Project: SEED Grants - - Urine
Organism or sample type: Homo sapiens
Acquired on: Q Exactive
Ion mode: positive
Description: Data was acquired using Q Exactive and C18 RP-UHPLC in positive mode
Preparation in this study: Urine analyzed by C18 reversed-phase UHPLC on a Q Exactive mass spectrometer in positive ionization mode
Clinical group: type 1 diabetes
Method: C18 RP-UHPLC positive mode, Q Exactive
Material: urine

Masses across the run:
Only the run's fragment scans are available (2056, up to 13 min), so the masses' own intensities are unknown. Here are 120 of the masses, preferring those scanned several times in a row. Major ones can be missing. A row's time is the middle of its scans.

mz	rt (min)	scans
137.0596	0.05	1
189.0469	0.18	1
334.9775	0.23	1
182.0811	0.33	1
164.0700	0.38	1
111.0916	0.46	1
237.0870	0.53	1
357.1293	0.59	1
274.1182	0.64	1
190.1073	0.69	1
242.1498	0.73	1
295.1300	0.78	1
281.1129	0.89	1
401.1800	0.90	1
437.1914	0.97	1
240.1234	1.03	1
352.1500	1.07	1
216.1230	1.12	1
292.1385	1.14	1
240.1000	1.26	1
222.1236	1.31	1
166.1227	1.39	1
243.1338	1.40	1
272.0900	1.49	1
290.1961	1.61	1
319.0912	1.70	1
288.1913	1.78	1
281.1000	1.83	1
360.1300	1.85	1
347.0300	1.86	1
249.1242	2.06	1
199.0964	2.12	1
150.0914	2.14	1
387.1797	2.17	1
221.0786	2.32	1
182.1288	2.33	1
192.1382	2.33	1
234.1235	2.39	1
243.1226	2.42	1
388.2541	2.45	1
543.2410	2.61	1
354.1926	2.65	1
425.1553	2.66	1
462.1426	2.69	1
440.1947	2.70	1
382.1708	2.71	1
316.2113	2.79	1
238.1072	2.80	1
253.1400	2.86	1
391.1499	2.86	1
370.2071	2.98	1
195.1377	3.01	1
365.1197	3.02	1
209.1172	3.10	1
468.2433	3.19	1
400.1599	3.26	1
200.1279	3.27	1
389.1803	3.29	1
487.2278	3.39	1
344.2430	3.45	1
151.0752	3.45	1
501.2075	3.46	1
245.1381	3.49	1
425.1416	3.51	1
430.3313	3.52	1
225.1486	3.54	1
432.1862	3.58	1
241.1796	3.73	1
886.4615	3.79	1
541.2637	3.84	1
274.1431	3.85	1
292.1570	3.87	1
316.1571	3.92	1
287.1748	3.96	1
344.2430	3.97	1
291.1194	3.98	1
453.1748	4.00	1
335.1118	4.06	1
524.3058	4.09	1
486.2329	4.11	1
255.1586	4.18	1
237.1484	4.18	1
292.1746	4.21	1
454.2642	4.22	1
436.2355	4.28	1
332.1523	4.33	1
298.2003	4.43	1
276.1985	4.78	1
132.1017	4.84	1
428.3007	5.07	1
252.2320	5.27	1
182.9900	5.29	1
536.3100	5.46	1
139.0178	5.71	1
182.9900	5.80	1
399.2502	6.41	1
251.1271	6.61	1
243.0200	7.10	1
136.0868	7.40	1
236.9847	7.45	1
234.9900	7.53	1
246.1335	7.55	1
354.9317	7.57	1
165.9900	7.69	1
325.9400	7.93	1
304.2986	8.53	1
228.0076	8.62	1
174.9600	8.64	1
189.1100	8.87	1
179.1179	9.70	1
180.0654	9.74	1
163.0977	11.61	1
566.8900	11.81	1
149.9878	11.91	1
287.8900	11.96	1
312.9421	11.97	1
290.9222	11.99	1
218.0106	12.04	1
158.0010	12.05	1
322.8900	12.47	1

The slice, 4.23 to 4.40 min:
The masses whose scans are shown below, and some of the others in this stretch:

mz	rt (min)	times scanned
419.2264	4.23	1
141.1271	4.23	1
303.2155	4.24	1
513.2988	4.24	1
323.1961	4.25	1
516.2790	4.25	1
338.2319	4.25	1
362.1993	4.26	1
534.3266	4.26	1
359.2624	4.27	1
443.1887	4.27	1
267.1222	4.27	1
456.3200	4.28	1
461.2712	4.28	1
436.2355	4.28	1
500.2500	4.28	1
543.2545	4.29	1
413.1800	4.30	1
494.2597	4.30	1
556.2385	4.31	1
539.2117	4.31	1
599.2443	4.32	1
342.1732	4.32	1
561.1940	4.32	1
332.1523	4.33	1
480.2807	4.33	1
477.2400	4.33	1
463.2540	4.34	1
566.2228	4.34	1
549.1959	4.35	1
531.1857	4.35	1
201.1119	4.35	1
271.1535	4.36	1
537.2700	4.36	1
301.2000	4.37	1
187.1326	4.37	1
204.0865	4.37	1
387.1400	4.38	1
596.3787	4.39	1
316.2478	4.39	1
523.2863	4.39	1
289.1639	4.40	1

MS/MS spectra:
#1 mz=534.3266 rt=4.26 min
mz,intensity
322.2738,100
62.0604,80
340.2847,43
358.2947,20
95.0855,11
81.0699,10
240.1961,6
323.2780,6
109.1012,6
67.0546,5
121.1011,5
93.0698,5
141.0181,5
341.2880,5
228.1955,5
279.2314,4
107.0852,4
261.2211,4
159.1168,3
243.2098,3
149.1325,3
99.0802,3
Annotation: C26H48NO10+; most likely C26H47NO10 as [M+H]+. No structure assigned.
Peak formulas, by exact mass:
- 358.2947 C20H40NO4+ (loss of C6H8O6)
- 340.2847 C20H38NO3+ (loss of C6H10O7)
- 322.2738 C20H36NO2+
- 279.2314 C18H31O2+
- 240.1961 C14H26NO2+
- 228.1955 C13H26NO2+
- 141.0181 C6H5O4+
- 121.1011 C9H13+
- 109.1012 C8H13+
- 95.0855 C7H11+
- 93.0698 C7H9+
- 81.0699 C6H9+
- 67.0546 C5H7+
- 62.0604 C2H8NO+

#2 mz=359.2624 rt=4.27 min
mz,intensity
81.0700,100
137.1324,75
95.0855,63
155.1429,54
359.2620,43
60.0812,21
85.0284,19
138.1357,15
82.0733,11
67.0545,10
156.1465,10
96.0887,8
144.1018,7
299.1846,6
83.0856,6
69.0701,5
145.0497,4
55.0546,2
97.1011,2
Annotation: Fragments with one fitting formula: 155.1429 C10H19O+, 144.1018 C7H14NO2+, 137.1324 C10H17+, 95.0855 C7H11+, 85.0284 C4H5O2+, 83.0856 C6H11+, 81.0700 C6H9+, 67.0545 C5H7+, 60.0812 C3H10N+. Often a marker: 85.0284 (the acylcarnitine marker); isomers are possible.

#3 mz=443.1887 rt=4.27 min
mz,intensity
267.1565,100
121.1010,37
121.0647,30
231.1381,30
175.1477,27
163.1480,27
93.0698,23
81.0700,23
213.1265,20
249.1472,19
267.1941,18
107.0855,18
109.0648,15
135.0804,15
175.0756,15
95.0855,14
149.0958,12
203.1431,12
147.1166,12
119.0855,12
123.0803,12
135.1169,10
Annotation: Tentative formulas, best first: C19H32NaO10+ 0.36. Mass differences fit C6H8O6 to 267.1565. Fragments with one fitting formula: 163.1480 C12H19+, 149.0958 C10H13O+, 147.1166 C11H15+, 135.1169 C10H15+, 135.0804 C9H11O+, 123.0803 C8H11O+, 121.1010 C9H13+, 121.0647 C8H9O+, 119.0855 C9H11+, 109.0648 C7H9O+, 107.0855 C8H11+, 95.0855 C7H11+, 93.0698 C7H9+, 81.0700 C6H9+.

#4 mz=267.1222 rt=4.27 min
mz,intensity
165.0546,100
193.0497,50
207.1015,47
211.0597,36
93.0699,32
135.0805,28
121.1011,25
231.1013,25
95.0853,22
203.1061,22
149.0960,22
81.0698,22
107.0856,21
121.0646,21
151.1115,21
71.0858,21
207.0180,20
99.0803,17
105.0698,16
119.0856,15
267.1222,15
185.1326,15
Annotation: Ion formula C14H19O5+; adduct and structure open.
Peak formulas, by exact mass:
- 267.1222 C14H19O5+ (precursor)
- 231.1013 C14H15O3+ (loss of 2 H2O)
- 211.0597 C10H11O5+ (loss of C4H8)
- 207.1015 C12H15O3+ (loss of C2H4O2)
- 203.1061 C13H15O2+ (loss of CH2O2 + H2O)
- 193.0497 C10H9O4+ (loss of C4H10O)
- 165.0546 C9H9O3+ (loss of C5H10O2)
- 151.1115 C10H15O+ (loss of C4H4O4)
- 149.0960 C10H13O+ (loss of C4H6O4)
- 135.0805 C9H11O+ (loss of C5H8O4)
- 121.1011 C9H13+ (loss of C5H6O5)
- 121.0646 C8H9O+ (loss of C6H10O4)
- 119.0856 C9H11+ (loss of C5H8O5)
- 107.0856 C8H11+ (loss of C6H8O5)
- 105.0698 C8H9+ (loss of C6H10O5)
- 99.0803 C6H11O+ (loss of C8H8O4)
- 95.0853 C7H11+ (loss of C7H8O5)
- 93.0699 C7H9+ (loss of C7H10O5)
- 81.0698 C6H9+ (loss of C8H10O5)
- 71.0858 C5H11+ (loss of C9H8O5)

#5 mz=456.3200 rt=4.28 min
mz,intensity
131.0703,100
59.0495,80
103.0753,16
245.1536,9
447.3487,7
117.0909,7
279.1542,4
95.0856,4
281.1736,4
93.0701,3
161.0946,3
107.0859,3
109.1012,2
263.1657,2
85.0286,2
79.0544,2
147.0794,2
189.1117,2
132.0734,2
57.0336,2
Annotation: Fragments with one fitting formula: 131.0703 C6H11O3+, 117.0909 C6H13O2+, 103.0753 C5H11O2+, 59.0495 C3H7O+.

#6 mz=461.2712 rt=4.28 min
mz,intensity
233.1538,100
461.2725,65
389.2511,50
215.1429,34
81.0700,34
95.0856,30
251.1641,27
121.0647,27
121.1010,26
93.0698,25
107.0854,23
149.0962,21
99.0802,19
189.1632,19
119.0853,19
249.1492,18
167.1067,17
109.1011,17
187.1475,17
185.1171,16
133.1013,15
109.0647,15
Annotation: Best ion formula, uncertain: C21H42NaO9+. Another ion of the same compound would help confirm this.
Peak formulas, by exact mass:
- 461.2725 C21H42NaO9+ (precursor)
- 389.2511 C18H38NaO7+ (loss of C3H4O2)
- 251.1641 C15H23O3+
- 249.1492 C15H21O3+
- 233.1538 C15H21O2+
- 215.1429 C15H19O+
- 189.1632 C14H21+
- 187.1475 C14H19+
- 185.1171 C10H17O3+
- 167.1067 C10H15O2+
- 149.0962 C10H13O+
- 133.1013 C10H13+
- 121.1010 C9H13+
- 121.0647 C8H9O+
- 119.0853 C9H11+
- 109.1011 C8H13+
- 109.0647 C7H9O+
- 107.0854 C8H11+
- 99.0802 C6H11O+
- 95.0856 C7H11+
- 93.0698 C7H9+
- 81.0700 C6H9+

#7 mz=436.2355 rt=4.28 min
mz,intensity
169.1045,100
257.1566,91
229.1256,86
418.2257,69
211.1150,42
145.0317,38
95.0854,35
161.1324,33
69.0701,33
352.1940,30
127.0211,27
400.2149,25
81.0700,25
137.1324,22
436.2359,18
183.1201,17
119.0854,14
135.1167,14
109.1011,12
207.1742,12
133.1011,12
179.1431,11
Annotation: Tentative formulas, best first: C20H38NO7S+ 0.52. If right, neutral C20H37NO7S, [M+H]+. If C20H38NO7S+: fragment formulas: 418.2257 C20H36NO6S+, 400.2149 C20H34NO5S+, 352.1940 C19H30NO3S+, 257.1566 C14H25O2S+, 229.1256 C12H21O2S+, 211.1150 C12H19OS+, 207.1742 C14H23O+, 183.1201 C11H19S+, 179.1431 C12H19O+, 169.1045 C10H17S+, 161.1324 C12H17+, 145.0317 C6H9O2S+, 137.1324 C10H17+, 135.1167 C10H15+, 133.1011 C10H13+, 127.0211 C6H7OS+, 119.0854 C9H11+, 109.1011 C8H13+, 95.0854 C7H11+, 81.0700 C6H9+, 69.0701 C5H9+. Mass differences fit H2O to 418.2257, 2 H2O to 400.2149.

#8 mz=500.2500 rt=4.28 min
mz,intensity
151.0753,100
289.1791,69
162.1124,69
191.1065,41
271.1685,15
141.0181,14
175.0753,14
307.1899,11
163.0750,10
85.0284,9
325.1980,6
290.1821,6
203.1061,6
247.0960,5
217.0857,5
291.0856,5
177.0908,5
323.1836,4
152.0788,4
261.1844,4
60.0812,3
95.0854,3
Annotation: Ion formula C24H38NO10+; adduct and structure open.
Peak formulas, by exact mass:
- 307.1899 C18H27O4+ (loss of C6H11NO6)
- 289.1791 C18H25O3+
- 271.1685 C18H23O2+
- 247.0960 C14H15O4+
- 217.0857 C13H13O3+
- 203.1061 C13H15O2+
- 191.1065 C12H15O2+
- 177.0908 C11H13O2+
- 175.0753 C11H11O2+
- 163.0750 C10H11O2+
- 162.1124 C7H16NO3+
- 151.0753 C9H11O2+
- 141.0181 C6H5O4+
- 85.0284 C4H5O2+

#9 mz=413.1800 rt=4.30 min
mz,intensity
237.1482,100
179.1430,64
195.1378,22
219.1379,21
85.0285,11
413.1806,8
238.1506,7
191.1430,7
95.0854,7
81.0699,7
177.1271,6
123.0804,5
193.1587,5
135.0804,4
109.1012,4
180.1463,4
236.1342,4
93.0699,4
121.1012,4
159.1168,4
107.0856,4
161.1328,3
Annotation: C20H29O9+; most likely C20H28O9 as [M+H]+. No structure assigned. A better scan would help confirm this.
Peak formulas, by exact mass:
- 413.1806 C20H29O9+ (precursor)
- 237.1482 C14H21O3+ (loss of C6H8O6)
- 219.1379 C14H19O2+ (loss of C6H10O7)
- 195.1378 C12H19O2+
- 193.1587 C13H21O+
- 191.1430 C13H19O+
- 179.1430 C12H19O+
- 177.1271 C12H17O+
- 135.0804 C9H11O+
- 123.0804 C8H11O+
- 109.1012 C8H13+
- 95.0854 C7H11+
- 85.0285 C4H5O2+
- 81.0699 C6H9+

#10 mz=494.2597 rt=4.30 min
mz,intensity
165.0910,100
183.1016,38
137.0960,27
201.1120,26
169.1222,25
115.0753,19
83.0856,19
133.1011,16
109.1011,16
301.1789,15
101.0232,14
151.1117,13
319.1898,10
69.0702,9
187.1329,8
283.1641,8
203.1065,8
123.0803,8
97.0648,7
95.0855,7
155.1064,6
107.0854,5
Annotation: C22H40NO11+; most likely C22H36O11 as [M+NH4]+. No structure assigned.
Peak formulas, by exact mass:
- 319.1898 C19H27O4+
- 301.1789 C19H25O3+
- 203.1065 C13H15O2+
- 201.1120 C10H17O4+
- 187.1329 C10H19O3+
- 183.1016 C10H15O3+
- 169.1222 C10H17O2+
- 165.0910 C10H13O2+
- 155.1064 C9H15O2+
- 151.1117 C10H15O+
- 137.0960 C9H13O+
- 133.1011 C10H13+
- 123.0803 C8H11O+
- 115.0753 C6H11O2+
- 109.1011 C8H13+
- 107.0854 C8H11+
- 101.0232 C4H5O3+
- 97.0648 C6H9O+
- 95.0855 C7H11+
- 83.0856 C6H11+
- 69.0702 C5H9+

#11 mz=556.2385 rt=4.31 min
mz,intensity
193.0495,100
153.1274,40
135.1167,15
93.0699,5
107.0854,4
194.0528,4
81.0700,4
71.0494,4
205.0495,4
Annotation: C26H38NO12+; most likely C26H34O12 as [M+NH4]+. No structure assigned. Class: Fatty Acyls.
Peak formulas, by exact mass:
- 193.0495 C10H9O4+
- 153.1274 C10H17O+
- 135.1167 C10H15+
- 107.0854 C8H11+
- 93.0699 C7H9+

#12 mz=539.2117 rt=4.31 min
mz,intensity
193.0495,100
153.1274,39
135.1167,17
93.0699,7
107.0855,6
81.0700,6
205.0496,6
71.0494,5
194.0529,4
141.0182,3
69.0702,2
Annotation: Elutes with scan 11, and the two masses fit one molecule, C26H34O12, as [M+NH4]+ there and [M+H]+ here. So this ion is probably C26H35O12+.
Peak formulas, by exact mass:
- 205.0496 C11H9O4+
- 193.0495 C10H9O4+
- 153.1274 C10H17O+
- 135.1167 C10H15+
- 107.0855 C8H11+
- 93.0699 C7H9+
- 81.0700 C6H9+
- 71.0494 C4H7O+

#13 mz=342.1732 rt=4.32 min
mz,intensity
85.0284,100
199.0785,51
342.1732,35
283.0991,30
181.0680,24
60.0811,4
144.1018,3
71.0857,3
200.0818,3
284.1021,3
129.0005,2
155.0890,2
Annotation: Tentative formulas, best first: C17H28NO4S+ 0.87. If right, neutral C17H27NO4S, [M+H]+. If C17H28NO4S+: fragment formulas: 283.0991 C14H19O4S+, 199.0785 C10H15O2S+, 181.0680 C10H13OS+, 85.0284 C4H5O2+, 60.0811 C3H10N+. Mass differences fit C3H9N to 283.0991.

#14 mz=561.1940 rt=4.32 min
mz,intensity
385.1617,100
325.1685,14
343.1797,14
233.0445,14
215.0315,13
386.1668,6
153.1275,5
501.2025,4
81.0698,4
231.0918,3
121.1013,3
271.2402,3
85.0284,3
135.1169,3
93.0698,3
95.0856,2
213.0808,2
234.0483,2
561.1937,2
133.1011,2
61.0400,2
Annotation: Comes out with scan 11, and the two masses fit one molecule, C26H34O12, as [M+NH4]+ there and [M+Na]+ here. That would make the ion C26H34NaO12+.
Peak formulas, by exact mass:
- 561.1937 C26H34NaO12+ (precursor)
- 385.1617 C20H26NaO6+ (loss of C6H8O6)
- 233.0445 C12H9O5+
- 215.0315 C10H8NaO4+
- 153.1275 C10H17O+

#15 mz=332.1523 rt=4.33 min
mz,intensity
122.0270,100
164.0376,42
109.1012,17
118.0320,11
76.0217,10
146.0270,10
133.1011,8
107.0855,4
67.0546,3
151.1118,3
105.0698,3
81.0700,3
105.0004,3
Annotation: C15H26NO5S+; most likely C15H25NO5S as [M+H]+. No structure assigned. Class: Carboxylic acids and derivatives.
Peak formulas, by exact mass:
- 164.0376 C5H10NO3S+ (loss of C10H16O2)
- 146.0270 C5H8NO2S+ (loss of C10H18O3)
- 133.1011 C10H13+ (loss of C5H13NO5S)
- 122.0270 C3H8NO2S+
- 118.0320 C4H8NOS+
- 109.1012 C8H13+
- 107.0855 C8H11+
- 76.0217 C2H6NS+

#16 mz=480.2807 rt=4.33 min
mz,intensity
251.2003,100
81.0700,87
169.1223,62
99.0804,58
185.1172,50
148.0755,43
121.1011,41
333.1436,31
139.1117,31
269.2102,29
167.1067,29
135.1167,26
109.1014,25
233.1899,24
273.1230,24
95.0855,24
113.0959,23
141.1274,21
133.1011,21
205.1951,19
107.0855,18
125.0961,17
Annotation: Best ion formula, uncertain: C22H42NO10+. A better scan would help confirm this.
Peak formulas, by exact mass:
- 269.2102 C16H29O3+
- 251.2003 C16H27O2+
- 233.1899 C16H25O+
- 205.1951 C15H25+
- 185.1172 C10H17O3+
- 169.1223 C10H17O2+
- 167.1067 C10H15O2+
- 141.1274 C9H17O+
- 139.1117 C9H15O+
- 135.1167 C10H15+
- 133.1011 C10H13+
- 125.0961 C8H13O+
- 121.1011 C9H13+
- 113.0959 C7H13O+
- 109.1014 C8H13+
- 107.0855 C8H11+
- 99.0804 C6H11O+
- 95.0855 C7H11+
- 81.0700 C6H9+

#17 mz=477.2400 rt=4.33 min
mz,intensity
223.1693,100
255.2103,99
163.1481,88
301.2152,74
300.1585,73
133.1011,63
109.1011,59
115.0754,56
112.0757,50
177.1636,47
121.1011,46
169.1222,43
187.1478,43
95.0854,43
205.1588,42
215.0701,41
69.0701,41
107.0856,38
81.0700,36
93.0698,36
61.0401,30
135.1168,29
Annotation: Fragments with one fitting formula: 169.1222 C10H17O2+, 163.1481 C12H19+, 135.1168 C10H15+, 133.1011 C10H13+, 121.1011 C9H13+, 115.0754 C6H11O2+, 112.0757 C6H10NO+, 109.1011 C8H13+, 107.0856 C8H11+, 95.0854 C7H11+, 93.0698 C7H9+, 81.0700 C6H9+, 69.0701 C5H9+.

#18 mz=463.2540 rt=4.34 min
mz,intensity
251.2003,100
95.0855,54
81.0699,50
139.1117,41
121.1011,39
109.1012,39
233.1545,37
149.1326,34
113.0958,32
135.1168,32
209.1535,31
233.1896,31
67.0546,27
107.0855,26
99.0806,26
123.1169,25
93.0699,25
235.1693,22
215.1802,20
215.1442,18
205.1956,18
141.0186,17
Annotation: Best ion formula, uncertain: C22H39O10+.
Peak formulas, by exact mass:
- 251.2003 C16H27O2+
- 235.1693 C15H23O2+
- 233.1896 C16H25O+
- 233.1545 C15H21O2+
- 215.1802 C16H23+
- 209.1535 C13H21O2+
- 205.1956 C15H25+
- 149.1326 C11H17+
- 141.0186 C6H5O4+
- 139.1117 C9H15O+
- 135.1168 C10H15+
- 123.1169 C9H15+
- 121.1011 C9H13+
- 113.0958 C7H13O+
- 109.1012 C8H13+
- 107.0855 C8H11+
- 99.0806 C6H11O+
- 95.0855 C7H11+
- 93.0699 C7H9+
- 81.0699 C6H9+
- 67.0546 C5H7+

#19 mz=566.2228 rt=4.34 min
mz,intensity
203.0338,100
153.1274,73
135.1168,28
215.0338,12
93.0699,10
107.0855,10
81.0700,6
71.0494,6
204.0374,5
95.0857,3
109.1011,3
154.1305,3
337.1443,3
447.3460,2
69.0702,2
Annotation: C27H36NO12+; most likely C27H32O12 as [M+NH4]+. No structure assigned. Class: Fatty Acyls.
Peak formulas, by exact mass:
- 215.0338 C12H7O4+
- 203.0338 C11H7O4+
- 153.1274 C10H17O+
- 135.1168 C10H15+
- 107.0855 C8H11+
- 93.0699 C7H9+
- 81.0700 C6H9+
- 71.0494 C4H7O+

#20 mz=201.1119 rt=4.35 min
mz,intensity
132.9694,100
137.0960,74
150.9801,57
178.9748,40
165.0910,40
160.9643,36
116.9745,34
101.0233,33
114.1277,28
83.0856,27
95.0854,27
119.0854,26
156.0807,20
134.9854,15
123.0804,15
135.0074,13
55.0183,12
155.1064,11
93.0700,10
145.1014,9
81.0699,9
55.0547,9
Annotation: Best ion formula, uncertain: C10H17O4+. Possibly formed in the source. Much of the strong signal is not assigned to this ion.

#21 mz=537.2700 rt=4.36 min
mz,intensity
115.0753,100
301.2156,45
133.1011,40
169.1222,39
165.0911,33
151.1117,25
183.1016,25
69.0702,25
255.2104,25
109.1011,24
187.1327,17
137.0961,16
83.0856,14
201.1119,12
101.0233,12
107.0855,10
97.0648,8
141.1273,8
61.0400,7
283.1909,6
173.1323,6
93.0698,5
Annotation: Tentative formulas, best first: C28H41O10+ 0.60. If C28H41O10+: fragments: 301.2156 C20H29O2+, 283.1909 C16H27O4+, 255.2104 C19H27+, 201.1119 C10H17O4+, 187.1327 C10H19O3+, 183.1016 C10H15O3+, 173.1323 C13H17+, 169.1222 C10H17O2+, 165.0911 C10H13O2+, 151.1117 C10H15O+, 141.1273 C9H17O+, 137.0961 C9H13O+, 133.1011 C10H13+, 115.0753 C6H11O2+, 109.1011 C8H13+, 107.0855 C8H11+, 101.0233 C4H5O3+, 97.0648 C6H9O+, 93.0698 C7H9+, 83.0856 C6H11+, 69.0702 C5H9+.

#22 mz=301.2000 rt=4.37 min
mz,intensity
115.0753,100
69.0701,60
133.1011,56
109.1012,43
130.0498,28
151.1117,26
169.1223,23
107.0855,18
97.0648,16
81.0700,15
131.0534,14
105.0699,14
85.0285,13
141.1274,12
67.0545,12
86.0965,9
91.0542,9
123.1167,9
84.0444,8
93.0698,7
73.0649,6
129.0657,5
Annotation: Best ion formula, uncertain: C16H29O5+. Another ion of the same compound would help confirm this.
Peak formulas, by exact mass:
- 169.1223 C10H17O2+ (loss of C6H12O3)
- 151.1117 C10H15O+ (loss of C6H14O4)
- 141.1274 C9H17O+ (loss of C7H12O4)
- 133.1011 C10H13+
- 123.1167 C9H15+ (loss of C7H14O5)
- 115.0753 C6H11O2+ (loss of C10H18O3)
- 109.1012 C8H13+ (loss of C8H16O5)
- 107.0855 C8H11+ (loss of C8H18O5)
- 105.0699 C8H9+
- 97.0648 C6H9O+
- 93.0698 C7H9+
- 91.0542 C7H7+
- 85.0285 C4H5O2+
- 81.0700 C6H9+
- 73.0649 C4H9O+
- 69.0701 C5H9+
- 67.0545 C5H7+

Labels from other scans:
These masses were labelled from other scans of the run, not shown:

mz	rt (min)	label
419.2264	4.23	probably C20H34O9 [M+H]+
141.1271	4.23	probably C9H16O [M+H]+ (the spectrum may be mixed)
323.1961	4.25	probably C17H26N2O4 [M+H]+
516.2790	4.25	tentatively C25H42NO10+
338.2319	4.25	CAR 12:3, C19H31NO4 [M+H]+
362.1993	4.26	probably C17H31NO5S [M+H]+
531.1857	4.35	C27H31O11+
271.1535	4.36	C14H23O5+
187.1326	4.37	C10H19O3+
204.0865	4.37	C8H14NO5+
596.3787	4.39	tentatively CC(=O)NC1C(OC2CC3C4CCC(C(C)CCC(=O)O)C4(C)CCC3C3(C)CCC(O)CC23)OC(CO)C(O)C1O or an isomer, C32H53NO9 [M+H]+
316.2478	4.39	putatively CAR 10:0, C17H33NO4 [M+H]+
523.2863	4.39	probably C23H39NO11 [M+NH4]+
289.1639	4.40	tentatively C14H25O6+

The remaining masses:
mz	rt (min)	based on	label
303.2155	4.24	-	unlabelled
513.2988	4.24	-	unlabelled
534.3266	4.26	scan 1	probably C26H47NO10 [M+H]+
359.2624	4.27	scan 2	unlabelled
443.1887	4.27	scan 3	unlabelled
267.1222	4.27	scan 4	C14H19O5+
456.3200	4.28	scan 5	unlabelled
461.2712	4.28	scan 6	tentatively C21H42NaO9+
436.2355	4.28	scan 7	unlabelled
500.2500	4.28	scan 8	C24H38NO10+
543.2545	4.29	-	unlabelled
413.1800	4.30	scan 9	probably C20H28O9 [M+H]+
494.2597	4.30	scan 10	probably C22H36O11 [M+NH4]+
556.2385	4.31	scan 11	probably C26H34O12 [M+NH4]+
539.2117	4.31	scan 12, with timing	probably [M+H]+ of the molecule that gives 556.2385 (C26H34O12)
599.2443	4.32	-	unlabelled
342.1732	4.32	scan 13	unlabelled
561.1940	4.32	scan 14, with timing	probably [M+Na]+ of the molecule that gives 556.2385 (C26H34O12)
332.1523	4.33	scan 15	probably C15H25NO5S [M+H]+
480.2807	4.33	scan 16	tentatively C22H42NO10+
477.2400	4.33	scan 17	unlabelled
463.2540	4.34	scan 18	tentatively C22H39O10+
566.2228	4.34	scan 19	probably C27H32O12 [M+NH4]+
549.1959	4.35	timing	probably [M+H]+ of the molecule that gives 566.2228 (C27H32O12)
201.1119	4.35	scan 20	tentatively C10H17O4+ (the spectrum may be mixed)
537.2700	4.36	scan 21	unlabelled
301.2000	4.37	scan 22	tentatively C16H29O5+
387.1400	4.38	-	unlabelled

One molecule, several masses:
- At 4.31 min, 3 masses probably come from one molecule, C26H34O12: 556.2385 [M+NH4]+, 539.2117 [M+H]+ and 561.1940 [M+Na]+.
- At 4.34 min, 2 masses probably come from one molecule, C27H32O12: 566.2228 [M+NH4]+ and 549.1959 [M+H]+.